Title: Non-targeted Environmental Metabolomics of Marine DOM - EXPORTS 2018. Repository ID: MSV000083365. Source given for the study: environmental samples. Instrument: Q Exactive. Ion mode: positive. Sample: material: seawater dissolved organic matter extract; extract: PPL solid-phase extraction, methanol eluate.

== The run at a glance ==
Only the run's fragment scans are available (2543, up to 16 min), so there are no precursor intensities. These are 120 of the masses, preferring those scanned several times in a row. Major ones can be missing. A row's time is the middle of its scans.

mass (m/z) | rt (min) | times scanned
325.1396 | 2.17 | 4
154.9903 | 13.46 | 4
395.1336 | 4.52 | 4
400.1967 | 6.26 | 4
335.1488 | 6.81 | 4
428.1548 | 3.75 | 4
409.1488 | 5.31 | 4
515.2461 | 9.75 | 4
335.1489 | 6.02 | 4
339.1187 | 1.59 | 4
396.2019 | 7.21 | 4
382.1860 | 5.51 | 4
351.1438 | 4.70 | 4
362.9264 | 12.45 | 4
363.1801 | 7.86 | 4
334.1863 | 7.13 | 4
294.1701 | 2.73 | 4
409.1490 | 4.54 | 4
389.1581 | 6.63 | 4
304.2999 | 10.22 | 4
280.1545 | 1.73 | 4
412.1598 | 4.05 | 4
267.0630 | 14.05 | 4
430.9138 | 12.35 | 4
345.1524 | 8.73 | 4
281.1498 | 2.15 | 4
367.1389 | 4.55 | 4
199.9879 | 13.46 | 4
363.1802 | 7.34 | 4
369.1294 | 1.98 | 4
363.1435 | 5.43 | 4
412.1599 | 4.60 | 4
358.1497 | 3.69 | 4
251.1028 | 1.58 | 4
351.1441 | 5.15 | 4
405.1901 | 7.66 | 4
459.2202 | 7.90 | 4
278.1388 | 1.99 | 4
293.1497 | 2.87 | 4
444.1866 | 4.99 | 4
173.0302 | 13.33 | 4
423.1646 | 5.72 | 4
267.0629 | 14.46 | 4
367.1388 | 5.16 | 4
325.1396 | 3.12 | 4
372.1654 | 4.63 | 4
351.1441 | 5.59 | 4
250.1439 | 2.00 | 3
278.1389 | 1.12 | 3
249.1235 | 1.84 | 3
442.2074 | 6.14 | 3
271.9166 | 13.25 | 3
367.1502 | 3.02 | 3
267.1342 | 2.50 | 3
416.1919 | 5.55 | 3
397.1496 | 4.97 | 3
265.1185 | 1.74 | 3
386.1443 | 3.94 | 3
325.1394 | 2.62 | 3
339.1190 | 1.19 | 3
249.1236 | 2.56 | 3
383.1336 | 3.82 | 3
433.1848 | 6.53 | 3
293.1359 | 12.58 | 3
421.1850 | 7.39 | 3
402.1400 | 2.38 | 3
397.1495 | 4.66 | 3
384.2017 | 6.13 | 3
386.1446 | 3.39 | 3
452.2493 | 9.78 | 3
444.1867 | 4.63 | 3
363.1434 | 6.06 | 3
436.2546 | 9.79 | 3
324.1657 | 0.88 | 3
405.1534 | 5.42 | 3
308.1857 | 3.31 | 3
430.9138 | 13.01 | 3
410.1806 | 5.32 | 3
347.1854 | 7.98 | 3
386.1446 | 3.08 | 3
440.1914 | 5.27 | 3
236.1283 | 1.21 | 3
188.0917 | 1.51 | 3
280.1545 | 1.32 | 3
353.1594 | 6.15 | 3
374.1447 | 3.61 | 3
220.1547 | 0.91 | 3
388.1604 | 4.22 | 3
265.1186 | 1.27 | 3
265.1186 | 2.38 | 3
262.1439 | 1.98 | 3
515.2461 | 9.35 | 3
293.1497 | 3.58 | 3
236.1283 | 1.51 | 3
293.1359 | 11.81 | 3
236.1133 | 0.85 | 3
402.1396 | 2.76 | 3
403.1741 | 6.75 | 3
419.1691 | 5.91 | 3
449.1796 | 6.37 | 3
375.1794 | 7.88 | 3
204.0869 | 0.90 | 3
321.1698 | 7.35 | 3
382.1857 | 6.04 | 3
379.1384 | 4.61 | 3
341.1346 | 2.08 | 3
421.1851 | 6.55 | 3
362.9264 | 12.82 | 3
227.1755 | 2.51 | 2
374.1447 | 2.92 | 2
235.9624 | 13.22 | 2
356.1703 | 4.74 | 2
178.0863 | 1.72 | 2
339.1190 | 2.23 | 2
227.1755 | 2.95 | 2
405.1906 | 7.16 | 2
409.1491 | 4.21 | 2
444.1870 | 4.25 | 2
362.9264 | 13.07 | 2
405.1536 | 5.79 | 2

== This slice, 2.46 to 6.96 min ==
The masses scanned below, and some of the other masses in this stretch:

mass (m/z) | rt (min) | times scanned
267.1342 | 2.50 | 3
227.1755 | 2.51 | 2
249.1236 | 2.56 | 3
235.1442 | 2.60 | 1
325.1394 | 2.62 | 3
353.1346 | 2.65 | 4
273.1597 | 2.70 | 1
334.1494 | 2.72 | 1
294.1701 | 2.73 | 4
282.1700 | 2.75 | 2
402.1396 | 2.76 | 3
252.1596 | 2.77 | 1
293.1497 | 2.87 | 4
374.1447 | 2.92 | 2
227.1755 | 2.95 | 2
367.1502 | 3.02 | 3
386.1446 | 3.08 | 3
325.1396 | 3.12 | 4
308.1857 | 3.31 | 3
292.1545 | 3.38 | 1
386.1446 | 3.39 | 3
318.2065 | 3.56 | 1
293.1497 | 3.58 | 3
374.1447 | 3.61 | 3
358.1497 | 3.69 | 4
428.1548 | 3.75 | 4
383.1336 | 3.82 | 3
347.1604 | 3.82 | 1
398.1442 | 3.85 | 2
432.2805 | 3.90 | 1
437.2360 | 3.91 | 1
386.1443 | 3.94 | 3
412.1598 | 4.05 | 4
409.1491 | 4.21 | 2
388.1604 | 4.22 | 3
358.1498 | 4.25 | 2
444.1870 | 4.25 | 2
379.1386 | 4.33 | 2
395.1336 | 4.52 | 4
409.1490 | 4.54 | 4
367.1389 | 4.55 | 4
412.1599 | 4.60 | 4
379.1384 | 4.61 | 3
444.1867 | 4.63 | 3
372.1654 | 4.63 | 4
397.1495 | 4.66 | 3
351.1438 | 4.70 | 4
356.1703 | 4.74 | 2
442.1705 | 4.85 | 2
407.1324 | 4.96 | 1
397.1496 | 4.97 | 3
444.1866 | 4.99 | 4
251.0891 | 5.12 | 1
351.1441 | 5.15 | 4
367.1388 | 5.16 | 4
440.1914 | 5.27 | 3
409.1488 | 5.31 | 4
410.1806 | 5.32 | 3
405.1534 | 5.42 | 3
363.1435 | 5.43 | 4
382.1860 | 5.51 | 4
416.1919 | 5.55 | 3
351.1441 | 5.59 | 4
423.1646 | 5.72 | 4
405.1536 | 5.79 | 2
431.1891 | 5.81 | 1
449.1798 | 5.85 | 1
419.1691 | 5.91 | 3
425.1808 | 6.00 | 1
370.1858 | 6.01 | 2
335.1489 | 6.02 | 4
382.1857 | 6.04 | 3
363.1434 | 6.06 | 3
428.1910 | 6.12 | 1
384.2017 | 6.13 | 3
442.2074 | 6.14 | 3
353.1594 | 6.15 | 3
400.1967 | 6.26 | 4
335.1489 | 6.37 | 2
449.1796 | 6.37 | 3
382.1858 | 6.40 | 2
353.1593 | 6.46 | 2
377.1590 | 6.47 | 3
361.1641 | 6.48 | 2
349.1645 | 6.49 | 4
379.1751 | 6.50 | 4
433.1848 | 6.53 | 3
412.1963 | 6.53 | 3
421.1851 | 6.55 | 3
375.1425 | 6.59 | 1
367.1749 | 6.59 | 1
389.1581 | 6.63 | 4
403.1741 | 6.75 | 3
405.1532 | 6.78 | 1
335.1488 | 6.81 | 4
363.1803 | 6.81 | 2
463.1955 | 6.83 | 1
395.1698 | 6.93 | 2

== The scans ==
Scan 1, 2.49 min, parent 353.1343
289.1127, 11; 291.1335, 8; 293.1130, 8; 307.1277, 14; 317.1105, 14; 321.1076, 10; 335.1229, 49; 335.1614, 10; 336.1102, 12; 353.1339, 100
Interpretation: Best ion formula, uncertain: C16H21N2O7+.
Assigned peaks:
m/z 291.1335 C15H19N2O4+ (loss of CH2O3)
m/z 293.1130 C14H17N2O5+ (loss of C2H4O2)
m/z 307.1277 C15H19N2O5+ (loss of CH2O2)
m/z 321.1076 C15H17N2O6+ (loss of CH4O)
m/z 335.1229 C16H19N2O6+ (loss of H2O)
m/z 353.1339 precursor

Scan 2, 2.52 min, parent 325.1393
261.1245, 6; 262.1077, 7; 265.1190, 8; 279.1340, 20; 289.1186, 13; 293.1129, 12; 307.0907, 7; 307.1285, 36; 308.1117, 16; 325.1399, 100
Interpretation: Composition C15H21N2O6+; not identified further.
Assigned peaks:
m/z 261.1245 C14H17N2O3+ (loss of CH2O2 + H2O)
m/z 262.1077 C14H16NO4+ (loss of CH5NO2)
m/z 265.1190 C13H17N2O4+ (loss of C2H4O2)
m/z 279.1340 C14H19N2O4+ (loss of CH2O2)
m/z 289.1186 C15H17N2O4+ (loss of 2 H2O)
m/z 293.1129 C14H17N2O5+ (loss of CH4O)
m/z 307.1285 C15H19N2O5+ (loss of H2O)
m/z 325.1399 precursor

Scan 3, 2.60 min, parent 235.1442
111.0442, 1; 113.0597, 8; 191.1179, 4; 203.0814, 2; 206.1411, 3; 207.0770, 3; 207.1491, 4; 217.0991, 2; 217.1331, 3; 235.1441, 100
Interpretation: Composition C13H19N2O2+; not identified further.
Assigned peaks:
m/z 111.0442 C6H7O2+
m/z 113.0597 C6H9O2+
m/z 191.1179 C11H15N2O+ (loss of C2H4O)
m/z 206.1411 C12H18N2O+•
m/z 207.1491 C12H19N2O+ (loss of CO)
m/z 217.1331 C13H17N2O+ (loss of H2O)
m/z 235.1441 precursor

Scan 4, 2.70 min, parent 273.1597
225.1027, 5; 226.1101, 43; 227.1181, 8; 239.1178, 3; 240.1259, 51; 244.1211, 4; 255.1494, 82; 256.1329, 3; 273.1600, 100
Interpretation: Ion C16H21N2O2+, likely [M+H]+ of C16H20N2O2; structure open.
Assigned peaks:
m/z 225.1027 C14H13N2O+
m/z 226.1101 C14H14N2O+•
m/z 227.1181 C14H15N2O+ (loss of C2H6O)
m/z 240.1259 C15H16N2O+•
m/z 255.1494 C16H19N2O+ (loss of H2O)
m/z 273.1600 precursor

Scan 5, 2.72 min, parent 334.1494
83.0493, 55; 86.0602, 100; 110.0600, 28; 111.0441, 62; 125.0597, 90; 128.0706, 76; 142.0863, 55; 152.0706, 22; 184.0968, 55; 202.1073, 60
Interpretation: Composition C14H24NO8+; not identified further.
Assigned peaks:
m/z 83.0493 C5H7O+
m/z 111.0441 C6H7O2+
m/z 125.0597 C7H9O2+
m/z 152.0706 C8H10NO2+
m/z 184.0968 C9H14NO3+
m/z 202.1073 C9H16NO4+

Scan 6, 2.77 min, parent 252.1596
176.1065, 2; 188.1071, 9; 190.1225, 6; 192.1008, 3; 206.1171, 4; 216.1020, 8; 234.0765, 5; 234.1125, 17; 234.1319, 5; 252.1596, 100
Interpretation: Best ion formula, uncertain: C14H22NO3+.

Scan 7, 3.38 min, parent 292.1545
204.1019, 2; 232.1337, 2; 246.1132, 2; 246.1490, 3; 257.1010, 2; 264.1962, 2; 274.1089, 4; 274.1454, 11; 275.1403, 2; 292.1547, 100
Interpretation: Composition C16H22NO4+; not identified further.

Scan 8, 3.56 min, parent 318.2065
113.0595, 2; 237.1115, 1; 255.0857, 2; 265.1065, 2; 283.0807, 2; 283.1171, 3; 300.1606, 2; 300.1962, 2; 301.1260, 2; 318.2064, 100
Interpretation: Best ion formula, uncertain: C19H28NO3+.

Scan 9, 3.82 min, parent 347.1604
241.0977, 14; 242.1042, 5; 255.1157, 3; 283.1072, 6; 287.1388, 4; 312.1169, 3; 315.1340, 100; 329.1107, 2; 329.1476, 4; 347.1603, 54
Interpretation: [M+H]+ of C18H22N2O5; a weak lead is COc1cc(-c2nc3c(n2O)C(=O)CC(C)(C)C3)cc(OC)c1OC or something close to it.
Assigned peaks:
m/z 241.0977 C14H13N2O2+
m/z 283.1072 C16H15N2O3+
m/z 287.1388 C16H19N2O3+ (loss of C2H4O2)
m/z 315.1340 C17H19N2O4+ (loss of CH4O)
m/z 347.1603 precursor

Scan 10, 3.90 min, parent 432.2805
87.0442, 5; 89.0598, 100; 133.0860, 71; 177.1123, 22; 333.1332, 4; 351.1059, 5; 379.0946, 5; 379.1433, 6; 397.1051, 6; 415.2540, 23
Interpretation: [M+NH4]+ of C18H38O10, probably Nonaethylene glycol, OCCOCCOCCOCCOCCOCCOCCOCCOCCO. Likely class: Organooxygen compounds.
Assigned peaks:
m/z 87.0442 C4H7O2+
m/z 89.0598 C4H9O2+ (piece *CCOCCO)
m/z 133.0860 C6H13O3+ (piece *CCOCCOCCO)
m/z 177.1123 C8H17O4+ (piece *CCOCCOCCOCCO)
m/z 415.2540 C18H39O10+ (loss of NH3)
Structure candidates for C18H38O10 [M+NH4]+, most likely first:
0.85 Nonaethylene glycol, OCCOCCOCCOCCOCCOCCOCCOCCOCCO
0.15 not listed

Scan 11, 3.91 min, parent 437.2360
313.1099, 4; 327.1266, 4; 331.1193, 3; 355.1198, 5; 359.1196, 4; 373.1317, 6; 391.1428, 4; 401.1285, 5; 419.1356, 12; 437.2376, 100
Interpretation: Comes out with scan 10, and the two masses fit one molecule, C18H38O10, as [M+NH4]+ there and [M+Na]+ here. So this ion is probably C18H38NaO10+.

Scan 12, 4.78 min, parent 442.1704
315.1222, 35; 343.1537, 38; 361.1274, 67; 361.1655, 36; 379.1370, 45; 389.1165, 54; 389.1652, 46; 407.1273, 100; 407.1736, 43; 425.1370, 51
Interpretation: Ion C20H28NO10+, likely [M+NH4]+ of C20H24O10; structure open.
Assigned peaks:
m/z 315.1222 C18H19O5+
m/z 361.1274 C19H21O7+

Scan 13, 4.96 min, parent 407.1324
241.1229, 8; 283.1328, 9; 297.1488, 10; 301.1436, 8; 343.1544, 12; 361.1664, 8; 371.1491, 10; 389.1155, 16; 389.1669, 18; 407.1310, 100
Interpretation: Best ion formula, uncertain: C18H24NaO9+. Another ion of the same compound would help confirm this.

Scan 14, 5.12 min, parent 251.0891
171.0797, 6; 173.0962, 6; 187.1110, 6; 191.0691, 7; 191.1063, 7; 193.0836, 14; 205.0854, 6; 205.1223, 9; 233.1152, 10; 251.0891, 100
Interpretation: Ion C11H16NaO5+, likely [M+Na]+ of C11H16O5; structure open.
Assigned peaks:
m/z 193.0836 C9H14NaO3+ (loss of C2H2O2)
m/z 251.0891 precursor

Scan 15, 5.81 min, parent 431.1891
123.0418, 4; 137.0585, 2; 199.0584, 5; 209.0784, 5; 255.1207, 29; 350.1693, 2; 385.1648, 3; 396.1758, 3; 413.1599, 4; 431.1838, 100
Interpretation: No formula scored well. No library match.

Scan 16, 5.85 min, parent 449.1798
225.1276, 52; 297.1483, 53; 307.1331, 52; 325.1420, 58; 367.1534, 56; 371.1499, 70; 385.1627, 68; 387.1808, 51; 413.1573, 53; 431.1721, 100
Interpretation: Best ion formula, uncertain: C23H29O9+.
Assigned peaks:
m/z 225.1276 C16H17O+
m/z 297.1483 C19H21O3+
m/z 307.1331 C20H19O3+
m/z 367.1534 C22H23O5+
m/z 371.1499 C21H23O6+ (loss of C2H6O3)
m/z 387.1808 C22H27O6+ (loss of CH2O3)

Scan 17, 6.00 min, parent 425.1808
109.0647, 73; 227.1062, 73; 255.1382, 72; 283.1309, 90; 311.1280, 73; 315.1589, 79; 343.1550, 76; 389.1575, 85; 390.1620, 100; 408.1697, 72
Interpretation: Best ion formula, uncertain: C21H29O9+.
Assigned peaks:
m/z 109.0647 C7H9O+
m/z 227.1062 C15H15O2+
m/z 255.1382 C17H19O2+
m/z 311.1280 C19H19O4+
m/z 315.1589 C19H23O4+
m/z 343.1550 C20H23O5+

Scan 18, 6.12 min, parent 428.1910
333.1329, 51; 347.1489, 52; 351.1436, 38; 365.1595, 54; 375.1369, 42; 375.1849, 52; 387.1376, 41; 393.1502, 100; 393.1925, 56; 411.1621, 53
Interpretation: Ion C20H30NO9+, likely [M+NH4]+ of C20H26O9; structure open.
Assigned peaks:
m/z 333.1329 C18H21O6+
m/z 347.1489 C19H23O6+
m/z 351.1436 C18H23O7+ (loss of C2H7NO2)
m/z 365.1595 C19H25O7+ (loss of CH5NO2)

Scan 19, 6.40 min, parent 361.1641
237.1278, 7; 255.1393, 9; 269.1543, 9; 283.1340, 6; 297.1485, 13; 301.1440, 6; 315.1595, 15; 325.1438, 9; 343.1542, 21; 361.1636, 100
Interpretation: Composition C20H25O6+; not identified further.
Assigned peaks:
m/z 237.1278 C17H17O+
m/z 269.1543 C18H21O2+ (loss of C2H4O4)
m/z 283.1340 C18H19O3+ (loss of C2H6O3)
m/z 297.1485 C19H21O3+ (loss of CH2O2 + H2O)
m/z 301.1440 C18H21O4+ (loss of C2H4O2)
m/z 315.1595 C19H23O4+ (loss of CH2O2)
m/z 325.1438 C20H21O4+ (loss of 2 H2O)
m/z 343.1542 C20H23O5+ (loss of H2O)
m/z 361.1636 precursor

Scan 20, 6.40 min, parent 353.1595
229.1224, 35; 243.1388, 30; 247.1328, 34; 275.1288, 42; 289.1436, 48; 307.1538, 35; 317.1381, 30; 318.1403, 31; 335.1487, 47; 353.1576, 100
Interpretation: Ion C18H25O7+, likely [M+H]+ of C18H24O7; structure open.
Assigned peaks:
m/z 229.1224 C15H17O2+
m/z 243.1388 C16H19O2+
m/z 247.1328 C15H19O3+
m/z 275.1288 C16H19O4+ (loss of C2H6O3)
m/z 289.1436 C17H21O4+ (loss of CH2O2 + H2O)
m/z 307.1538 C17H23O5+ (loss of CH2O2)
m/z 317.1381 C18H21O5+ (loss of 2 H2O)
m/z 335.1487 C18H23O6+ (loss of H2O)
m/z 353.1576 precursor

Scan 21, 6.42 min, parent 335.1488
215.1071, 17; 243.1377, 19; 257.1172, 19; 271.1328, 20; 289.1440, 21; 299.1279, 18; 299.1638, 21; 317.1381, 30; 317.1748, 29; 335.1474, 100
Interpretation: Composition C18H23O6+; not identified further.
Assigned peaks:
m/z 215.1071 C14H15O2+
m/z 243.1377 C16H19O2+ (loss of C2H4O4)
m/z 257.1172 C16H17O3+ (loss of C2H6O3)
m/z 271.1328 C17H19O3+ (loss of CH2O2 + H2O)
m/z 289.1440 C17H21O4+ (loss of CH2O2)
m/z 299.1279 C18H19O4+ (loss of 2 H2O)
m/z 317.1381 C18H21O5+ (loss of H2O)
m/z 335.1474 precursor

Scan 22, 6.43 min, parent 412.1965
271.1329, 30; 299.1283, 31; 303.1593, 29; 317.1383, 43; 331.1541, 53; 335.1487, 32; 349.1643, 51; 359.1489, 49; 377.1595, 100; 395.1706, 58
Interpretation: Ion C20H30NO8+, likely [M+NH4]+ of C20H26O8; structure open.
Assigned peaks:
m/z 271.1329 C17H19O3+
m/z 299.1283 C18H19O4+
m/z 303.1593 C18H23O4+
m/z 317.1383 C18H21O5+
m/z 331.1541 C19H23O5+
m/z 335.1487 C18H23O6+ (loss of C2H7NO2)
m/z 349.1643 C19H25O6+ (loss of CH5NO2)
m/z 359.1489 C20H23O6+ (loss of 2 H2O + NH3)
m/z 377.1595 C20H25O7+ (loss of H2O + NH3)
m/z 395.1706 C20H27O8+ (loss of NH3)

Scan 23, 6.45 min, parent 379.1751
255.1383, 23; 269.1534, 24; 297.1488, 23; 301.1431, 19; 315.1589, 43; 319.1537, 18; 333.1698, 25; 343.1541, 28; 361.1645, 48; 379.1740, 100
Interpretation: Ion C20H27O7+, likely [M+H]+ of C20H26O7; structure open.
Assigned peaks:
m/z 255.1383 C17H19O2+
m/z 269.1534 C18H21O2+
m/z 297.1488 C19H21O3+
m/z 301.1431 C18H21O4+ (loss of C2H6O3)
m/z 315.1589 C19H23O4+ (loss of CH2O2 + H2O)
m/z 319.1537 C18H23O5+ (loss of C2H4O2)
m/z 333.1698 C19H25O5+ (loss of CH2O2)
m/z 343.1541 C20H23O5+ (loss of 2 H2O)
m/z 361.1645 C20H25O6+ (loss of H2O)
m/z 379.1740 precursor

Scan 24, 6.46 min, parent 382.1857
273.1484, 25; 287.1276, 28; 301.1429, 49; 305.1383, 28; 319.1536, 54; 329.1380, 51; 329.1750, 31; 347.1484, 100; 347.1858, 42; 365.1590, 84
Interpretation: Ion C19H28NO7+, likely [M+NH4]+ of C19H24O7; structure open.
Assigned peaks:
m/z 273.1484 C17H21O3+
m/z 287.1276 C17H19O4+
m/z 301.1429 C18H21O4+
m/z 305.1383 C17H21O5+ (loss of C2H7NO2)
m/z 319.1536 C18H23O5+ (loss of CH5NO2)
m/z 329.1380 C19H21O5+ (loss of 2 H2O + NH3)
m/z 347.1484 C19H23O6+ (loss of H2O + NH3)
m/z 365.1590 C19H25O7+ (loss of NH3)

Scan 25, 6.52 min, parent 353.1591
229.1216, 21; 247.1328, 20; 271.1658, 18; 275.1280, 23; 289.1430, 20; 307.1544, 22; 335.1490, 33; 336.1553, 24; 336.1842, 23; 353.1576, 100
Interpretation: Ion C18H25O7+, likely [M+H]+ of C18H24O7; structure open.
Assigned peaks:
m/z 229.1216 C15H17O2+
m/z 247.1328 C15H19O3+
m/z 275.1280 C16H19O4+ (loss of C2H6O3)
m/z 289.1430 C17H21O4+ (loss of CH2O2 + H2O)
m/z 307.1544 C17H23O5+ (loss of CH2O2)
m/z 335.1490 C18H23O6+ (loss of H2O)
m/z 353.1576 precursor

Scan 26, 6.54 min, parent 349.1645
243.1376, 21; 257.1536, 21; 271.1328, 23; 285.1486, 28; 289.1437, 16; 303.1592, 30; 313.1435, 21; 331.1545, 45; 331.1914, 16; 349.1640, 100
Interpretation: Composition C19H25O6+; not identified further.
Assigned peaks:
m/z 243.1376 C16H19O2+
m/z 257.1536 C17H21O2+ (loss of C2H4O4)
m/z 271.1328 C17H19O3+ (loss of C2H6O3)
m/z 285.1486 C18H21O3+ (loss of CH2O2 + H2O)
m/z 289.1437 C17H21O4+ (loss of C2H4O2)
m/z 303.1592 C18H23O4+ (loss of CH2O2)
m/z 313.1435 C19H21O4+ (loss of 2 H2O)
m/z 331.1545 C19H23O5+ (loss of H2O)
m/z 349.1640 precursor

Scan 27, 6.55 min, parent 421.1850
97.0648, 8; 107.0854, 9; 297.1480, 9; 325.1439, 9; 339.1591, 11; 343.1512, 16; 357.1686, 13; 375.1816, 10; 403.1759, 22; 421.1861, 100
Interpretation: Ion C22H29O8+, likely [M+H]+ of C22H28O8; structure open. Likely class: Prenol lipids.
Assigned peaks:
m/z 97.0648 C6H9O+
m/z 107.0854 C8H11+
m/z 297.1480 C19H21O3+
m/z 325.1439 C20H21O4+
m/z 339.1591 C21H23O4+
m/z 357.1686 C21H25O5+ (loss of CH2O2 + H2O)
m/z 375.1816 C21H27O6+ (loss of CH2O2)
m/z 403.1759 C22H27O7+ (loss of H2O)
m/z 421.1861 precursor
Structure candidates for C22H28O8 [M+H]+, most likely first:
0.26 COC1=C(OC)C(=O)C2(C)C(C1)CC1OC(=O)CC3C(CO)=C(OC)C(=O)C2C13C
0.04 COC1=C(OC)C(=O)C2(C)C(C1)CC1OC(=O)CC3(O)C(C)=C(OC)C(=O)C2C13C
0.03 COC1=CC(C)C2CC3OC(=O)CC4(O)C(CO)=C(OC)C(=O)C(C2(C)C1=O)C34C (in silico)
0.67 not listed

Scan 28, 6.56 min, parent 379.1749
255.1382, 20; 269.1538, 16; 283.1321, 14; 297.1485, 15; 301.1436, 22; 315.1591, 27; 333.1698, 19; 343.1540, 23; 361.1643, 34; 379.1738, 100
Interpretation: Ion C20H27O7+, likely [M+H]+ of C20H26O7; structure open.
Assigned peaks:
m/z 255.1382 C17H19O2+
m/z 269.1538 C18H21O2+
m/z 283.1321 C18H19O3+
m/z 297.1485 C19H21O3+
m/z 301.1436 C18H21O4+ (loss of C2H6O3)
m/z 315.1591 C19H23O4+ (loss of CH2O2 + H2O)
m/z 333.1698 C19H25O5+ (loss of CH2O2)
m/z 343.1540 C20H23O5+ (loss of 2 H2O)
m/z 361.1643 C20H25O6+ (loss of H2O)
m/z 379.1738 precursor

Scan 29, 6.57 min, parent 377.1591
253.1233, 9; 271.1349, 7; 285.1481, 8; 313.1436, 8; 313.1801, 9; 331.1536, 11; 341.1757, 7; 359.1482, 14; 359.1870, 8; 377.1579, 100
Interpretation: Composition C20H25O7+; not identified further.
Assigned peaks:
m/z 253.1233 C17H17O2+
m/z 285.1481 C18H21O3+ (loss of C2H4O4)
m/z 313.1436 C19H21O4+ (loss of CH2O2 + H2O)
m/z 331.1536 C19H23O5+ (loss of CH2O2)
m/z 359.1482 C20H23O6+ (loss of H2O)
m/z 377.1579 precursor

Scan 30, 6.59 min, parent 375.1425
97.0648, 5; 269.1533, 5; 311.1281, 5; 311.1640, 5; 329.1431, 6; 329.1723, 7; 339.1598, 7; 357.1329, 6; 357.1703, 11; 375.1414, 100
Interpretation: Neutral losses: H2O to 357.1329. By mass alone: 97.0648 C6H9O+. No formula scored well. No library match.

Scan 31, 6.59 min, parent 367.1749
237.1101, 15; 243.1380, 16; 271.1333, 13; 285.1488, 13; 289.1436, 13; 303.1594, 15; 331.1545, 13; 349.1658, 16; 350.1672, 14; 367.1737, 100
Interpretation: Ion C19H27O7+, likely [M+H]+ of C19H26O7; structure open.
Assigned peaks:
m/z 243.1380 C16H19O2+
m/z 271.1333 C17H19O3+
m/z 285.1488 C18H21O3+
m/z 289.1436 C17H21O4+ (loss of C2H6O3)
m/z 303.1594 C18H23O4+ (loss of CH2O2 + H2O)
m/z 331.1545 C19H23O5+ (loss of 2 H2O)
m/z 349.1658 C19H25O6+ (loss of H2O)
m/z 367.1737 precursor

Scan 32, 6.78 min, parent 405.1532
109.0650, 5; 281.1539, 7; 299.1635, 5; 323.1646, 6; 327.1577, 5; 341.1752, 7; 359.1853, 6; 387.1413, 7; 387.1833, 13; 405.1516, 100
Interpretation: By mass alone: 109.0650 C7H9O+. No formula scored well. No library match.

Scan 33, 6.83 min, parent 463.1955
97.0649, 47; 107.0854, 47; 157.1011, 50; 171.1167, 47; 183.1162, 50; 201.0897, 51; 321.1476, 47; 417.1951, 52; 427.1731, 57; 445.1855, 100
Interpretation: Best ion formula, uncertain: C24H31O9+.
Assigned peaks:
m/z 97.0649 C6H9O+
m/z 107.0854 C8H11+
m/z 157.1011 C12H13+
m/z 171.1167 C13H15+
m/z 183.1162 C14H15+
m/z 321.1476 C21H21O3+
m/z 445.1855 C24H29O8+ (loss of H2O)

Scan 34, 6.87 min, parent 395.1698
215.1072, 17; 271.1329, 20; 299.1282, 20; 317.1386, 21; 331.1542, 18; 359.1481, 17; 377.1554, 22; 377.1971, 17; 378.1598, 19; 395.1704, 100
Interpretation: Ion C20H27O8+, likely [M+H]+ of C20H26O8; structure open.
Assigned peaks:
m/z 215.1072 C14H15O2+
m/z 271.1329 C17H19O3+
m/z 299.1282 C18H19O4+
m/z 317.1386 C18H21O5+ (loss of C2H6O3)
m/z 331.1542 C19H23O5+ (loss of CH2O2 + H2O)
m/z 359.1481 C20H23O6+ (loss of 2 H2O)
m/z 395.1704 precursor
Structure candidates for C20H26O8 [M+H]+, most likely first:
0.15 Glaucarubolone, CC1=CC(=O)C(O)C2(C)C1CC1OC(=O)C(O)C3C(C)C(O)C4(O)OCC13C42
0.11 C=C1CC2OC(=O)C(C)C2C(CC(=O)O)(C(=O)OC)C1CCC(C)=CC(=O)O
0.74 not listed

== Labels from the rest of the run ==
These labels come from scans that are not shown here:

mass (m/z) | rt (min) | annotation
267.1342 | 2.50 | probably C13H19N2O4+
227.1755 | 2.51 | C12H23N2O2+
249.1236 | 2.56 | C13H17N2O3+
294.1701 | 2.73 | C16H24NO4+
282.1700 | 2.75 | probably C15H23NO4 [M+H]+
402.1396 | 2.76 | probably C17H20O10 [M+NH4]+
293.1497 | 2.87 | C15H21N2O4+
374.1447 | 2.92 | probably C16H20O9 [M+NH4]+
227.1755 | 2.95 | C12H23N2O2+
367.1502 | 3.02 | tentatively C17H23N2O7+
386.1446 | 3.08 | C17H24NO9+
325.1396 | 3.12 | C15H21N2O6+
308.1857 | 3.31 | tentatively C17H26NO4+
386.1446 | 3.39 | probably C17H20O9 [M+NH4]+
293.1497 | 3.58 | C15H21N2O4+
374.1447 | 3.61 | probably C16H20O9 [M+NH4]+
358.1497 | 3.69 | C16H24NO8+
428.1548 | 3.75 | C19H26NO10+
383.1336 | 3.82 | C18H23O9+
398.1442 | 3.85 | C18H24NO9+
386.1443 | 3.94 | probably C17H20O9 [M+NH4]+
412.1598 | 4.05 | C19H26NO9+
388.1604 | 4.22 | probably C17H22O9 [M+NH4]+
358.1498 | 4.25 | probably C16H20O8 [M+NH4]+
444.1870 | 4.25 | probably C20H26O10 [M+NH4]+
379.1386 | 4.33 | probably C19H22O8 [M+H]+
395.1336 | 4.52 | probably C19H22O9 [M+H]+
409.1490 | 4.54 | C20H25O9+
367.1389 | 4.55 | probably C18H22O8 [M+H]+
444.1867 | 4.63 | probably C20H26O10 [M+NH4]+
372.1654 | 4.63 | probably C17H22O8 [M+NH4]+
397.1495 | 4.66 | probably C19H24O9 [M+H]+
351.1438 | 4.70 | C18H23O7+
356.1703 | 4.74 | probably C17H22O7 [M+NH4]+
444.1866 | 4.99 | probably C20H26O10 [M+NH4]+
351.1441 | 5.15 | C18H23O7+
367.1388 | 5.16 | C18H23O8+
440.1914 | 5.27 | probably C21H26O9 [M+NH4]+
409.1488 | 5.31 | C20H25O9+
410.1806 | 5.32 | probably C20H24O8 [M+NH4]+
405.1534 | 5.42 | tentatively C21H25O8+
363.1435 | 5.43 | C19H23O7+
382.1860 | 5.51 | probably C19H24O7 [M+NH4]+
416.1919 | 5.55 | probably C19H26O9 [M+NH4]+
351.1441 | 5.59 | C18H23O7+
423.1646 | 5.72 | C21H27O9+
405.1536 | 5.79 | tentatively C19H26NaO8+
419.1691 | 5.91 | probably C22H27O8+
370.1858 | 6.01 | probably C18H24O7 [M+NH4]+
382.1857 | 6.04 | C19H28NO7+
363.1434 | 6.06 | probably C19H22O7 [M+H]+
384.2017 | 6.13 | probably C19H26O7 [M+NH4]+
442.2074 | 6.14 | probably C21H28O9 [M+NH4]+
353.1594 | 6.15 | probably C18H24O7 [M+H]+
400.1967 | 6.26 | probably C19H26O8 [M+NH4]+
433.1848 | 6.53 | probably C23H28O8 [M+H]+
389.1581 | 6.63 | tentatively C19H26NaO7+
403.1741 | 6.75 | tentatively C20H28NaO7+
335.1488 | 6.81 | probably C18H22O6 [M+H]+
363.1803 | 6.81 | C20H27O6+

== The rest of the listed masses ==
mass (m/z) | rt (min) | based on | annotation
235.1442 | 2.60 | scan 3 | C13H19N2O2+
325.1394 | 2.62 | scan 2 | C15H21N2O6+
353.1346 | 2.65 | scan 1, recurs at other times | tentatively C16H21N2O7+ (perhaps background, or a peak's tail)
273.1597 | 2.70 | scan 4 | probably C16H20N2O2 [M+H]+
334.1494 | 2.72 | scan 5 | C14H24NO8+
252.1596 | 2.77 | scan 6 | tentatively C14H22NO3+
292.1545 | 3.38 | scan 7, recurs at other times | probably C16H22NO4+ (perhaps background, or a peak's tail)
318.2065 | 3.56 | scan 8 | tentatively C19H28NO3+
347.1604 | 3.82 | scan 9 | tentatively COc1cc(-c2nc3c(n2O)C(=O)CC(C)(C)C3)cc(OC)c1OC or an isomer, C18H22N2O5 [M+H]+
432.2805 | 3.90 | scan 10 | likely Nonaethylene glycol, C18H38O10 [M+NH4]+, usually a lab contaminant
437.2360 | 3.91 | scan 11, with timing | probably [M+Na]+ of the molecule that gives 432.2805 (likely Nonaethylene glycol), usually a lab contaminant
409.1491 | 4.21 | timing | probably [M+H-H2O]+ of the molecule that gives 444.1870 (C20H26O10)
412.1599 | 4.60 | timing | probably [M+NH4]+ of the molecule that gives 395.1336 (C19H22O9)
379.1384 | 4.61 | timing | probably [M+H-H2O]+ of the molecule that gives 397.1495 (C19H24O9)
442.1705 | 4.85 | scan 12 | probably C20H24O10 [M+NH4]+
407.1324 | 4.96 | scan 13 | tentatively C18H24NaO9+
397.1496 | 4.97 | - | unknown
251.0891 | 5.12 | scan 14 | probably C11H16O5 [M+Na]+
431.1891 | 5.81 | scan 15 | unknown
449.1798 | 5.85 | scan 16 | tentatively C23H29O9+
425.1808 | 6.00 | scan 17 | tentatively C21H29O9+
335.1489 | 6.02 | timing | probably [M+H-H2O]+ of the molecule that gives 370.1858 (C18H24O7)
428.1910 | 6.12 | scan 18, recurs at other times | probably C20H26O9 [M+NH4]+ (perhaps background, or a peak's tail)
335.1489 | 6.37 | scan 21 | C18H23O6+
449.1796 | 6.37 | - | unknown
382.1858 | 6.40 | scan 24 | probably C19H24O7 [M+NH4]+
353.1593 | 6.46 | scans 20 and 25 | probably C18H24O7 [M+H]+
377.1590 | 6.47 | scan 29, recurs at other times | C20H25O7+ (perhaps background, or a peak's tail)
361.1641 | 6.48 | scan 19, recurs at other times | C20H25O6+ (perhaps background, or a peak's tail)
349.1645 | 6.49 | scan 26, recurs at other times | C19H25O6+ (perhaps background, or a peak's tail)
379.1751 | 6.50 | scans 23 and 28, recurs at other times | probably C20H26O7 [M+H]+ (perhaps background, or a peak's tail)
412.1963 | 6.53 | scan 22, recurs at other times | probably C20H26O8 [M+NH4]+ (perhaps background, or a peak's tail)
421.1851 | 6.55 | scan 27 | probably C22H28O8 [M+H]+
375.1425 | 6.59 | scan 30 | unknown
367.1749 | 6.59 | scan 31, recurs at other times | probably C19H26O7 [M+H]+ (perhaps background, or a peak's tail)
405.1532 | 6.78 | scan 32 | unknown
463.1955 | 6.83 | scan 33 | tentatively C24H31O9+
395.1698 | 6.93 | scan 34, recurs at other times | probably C20H26O8 [M+H]+ (perhaps background, or a peak's tail)

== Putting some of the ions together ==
- At 3.90 min, 2 masses probably come from one molecule, likely Nonaethylene glycol (C18H38O10), usually a lab contaminant: 432.2805 [M+NH4]+ and 437.2360 [M+Na]+.
- At 4.25 min, 2 masses probably come from one molecule, C20H26O10: 444.1870 [M+NH4]+ and 409.1491 [M+H-H2O]+.
- At 4.52 min, 2 masses probably come from one molecule, C19H22O9: 395.1336 [M+H]+ and 412.1599 [M+NH4]+.
- At 4.66 min, 2 masses probably come from one molecule, C19H24O9: 397.1495 [M+H]+ and 379.1384 [M+H-H2O]+.
- At 6.01 min, 2 masses probably come from one molecule, C18H24O7: 370.1858 [M+NH4]+ and 335.1489 [M+H-H2O]+.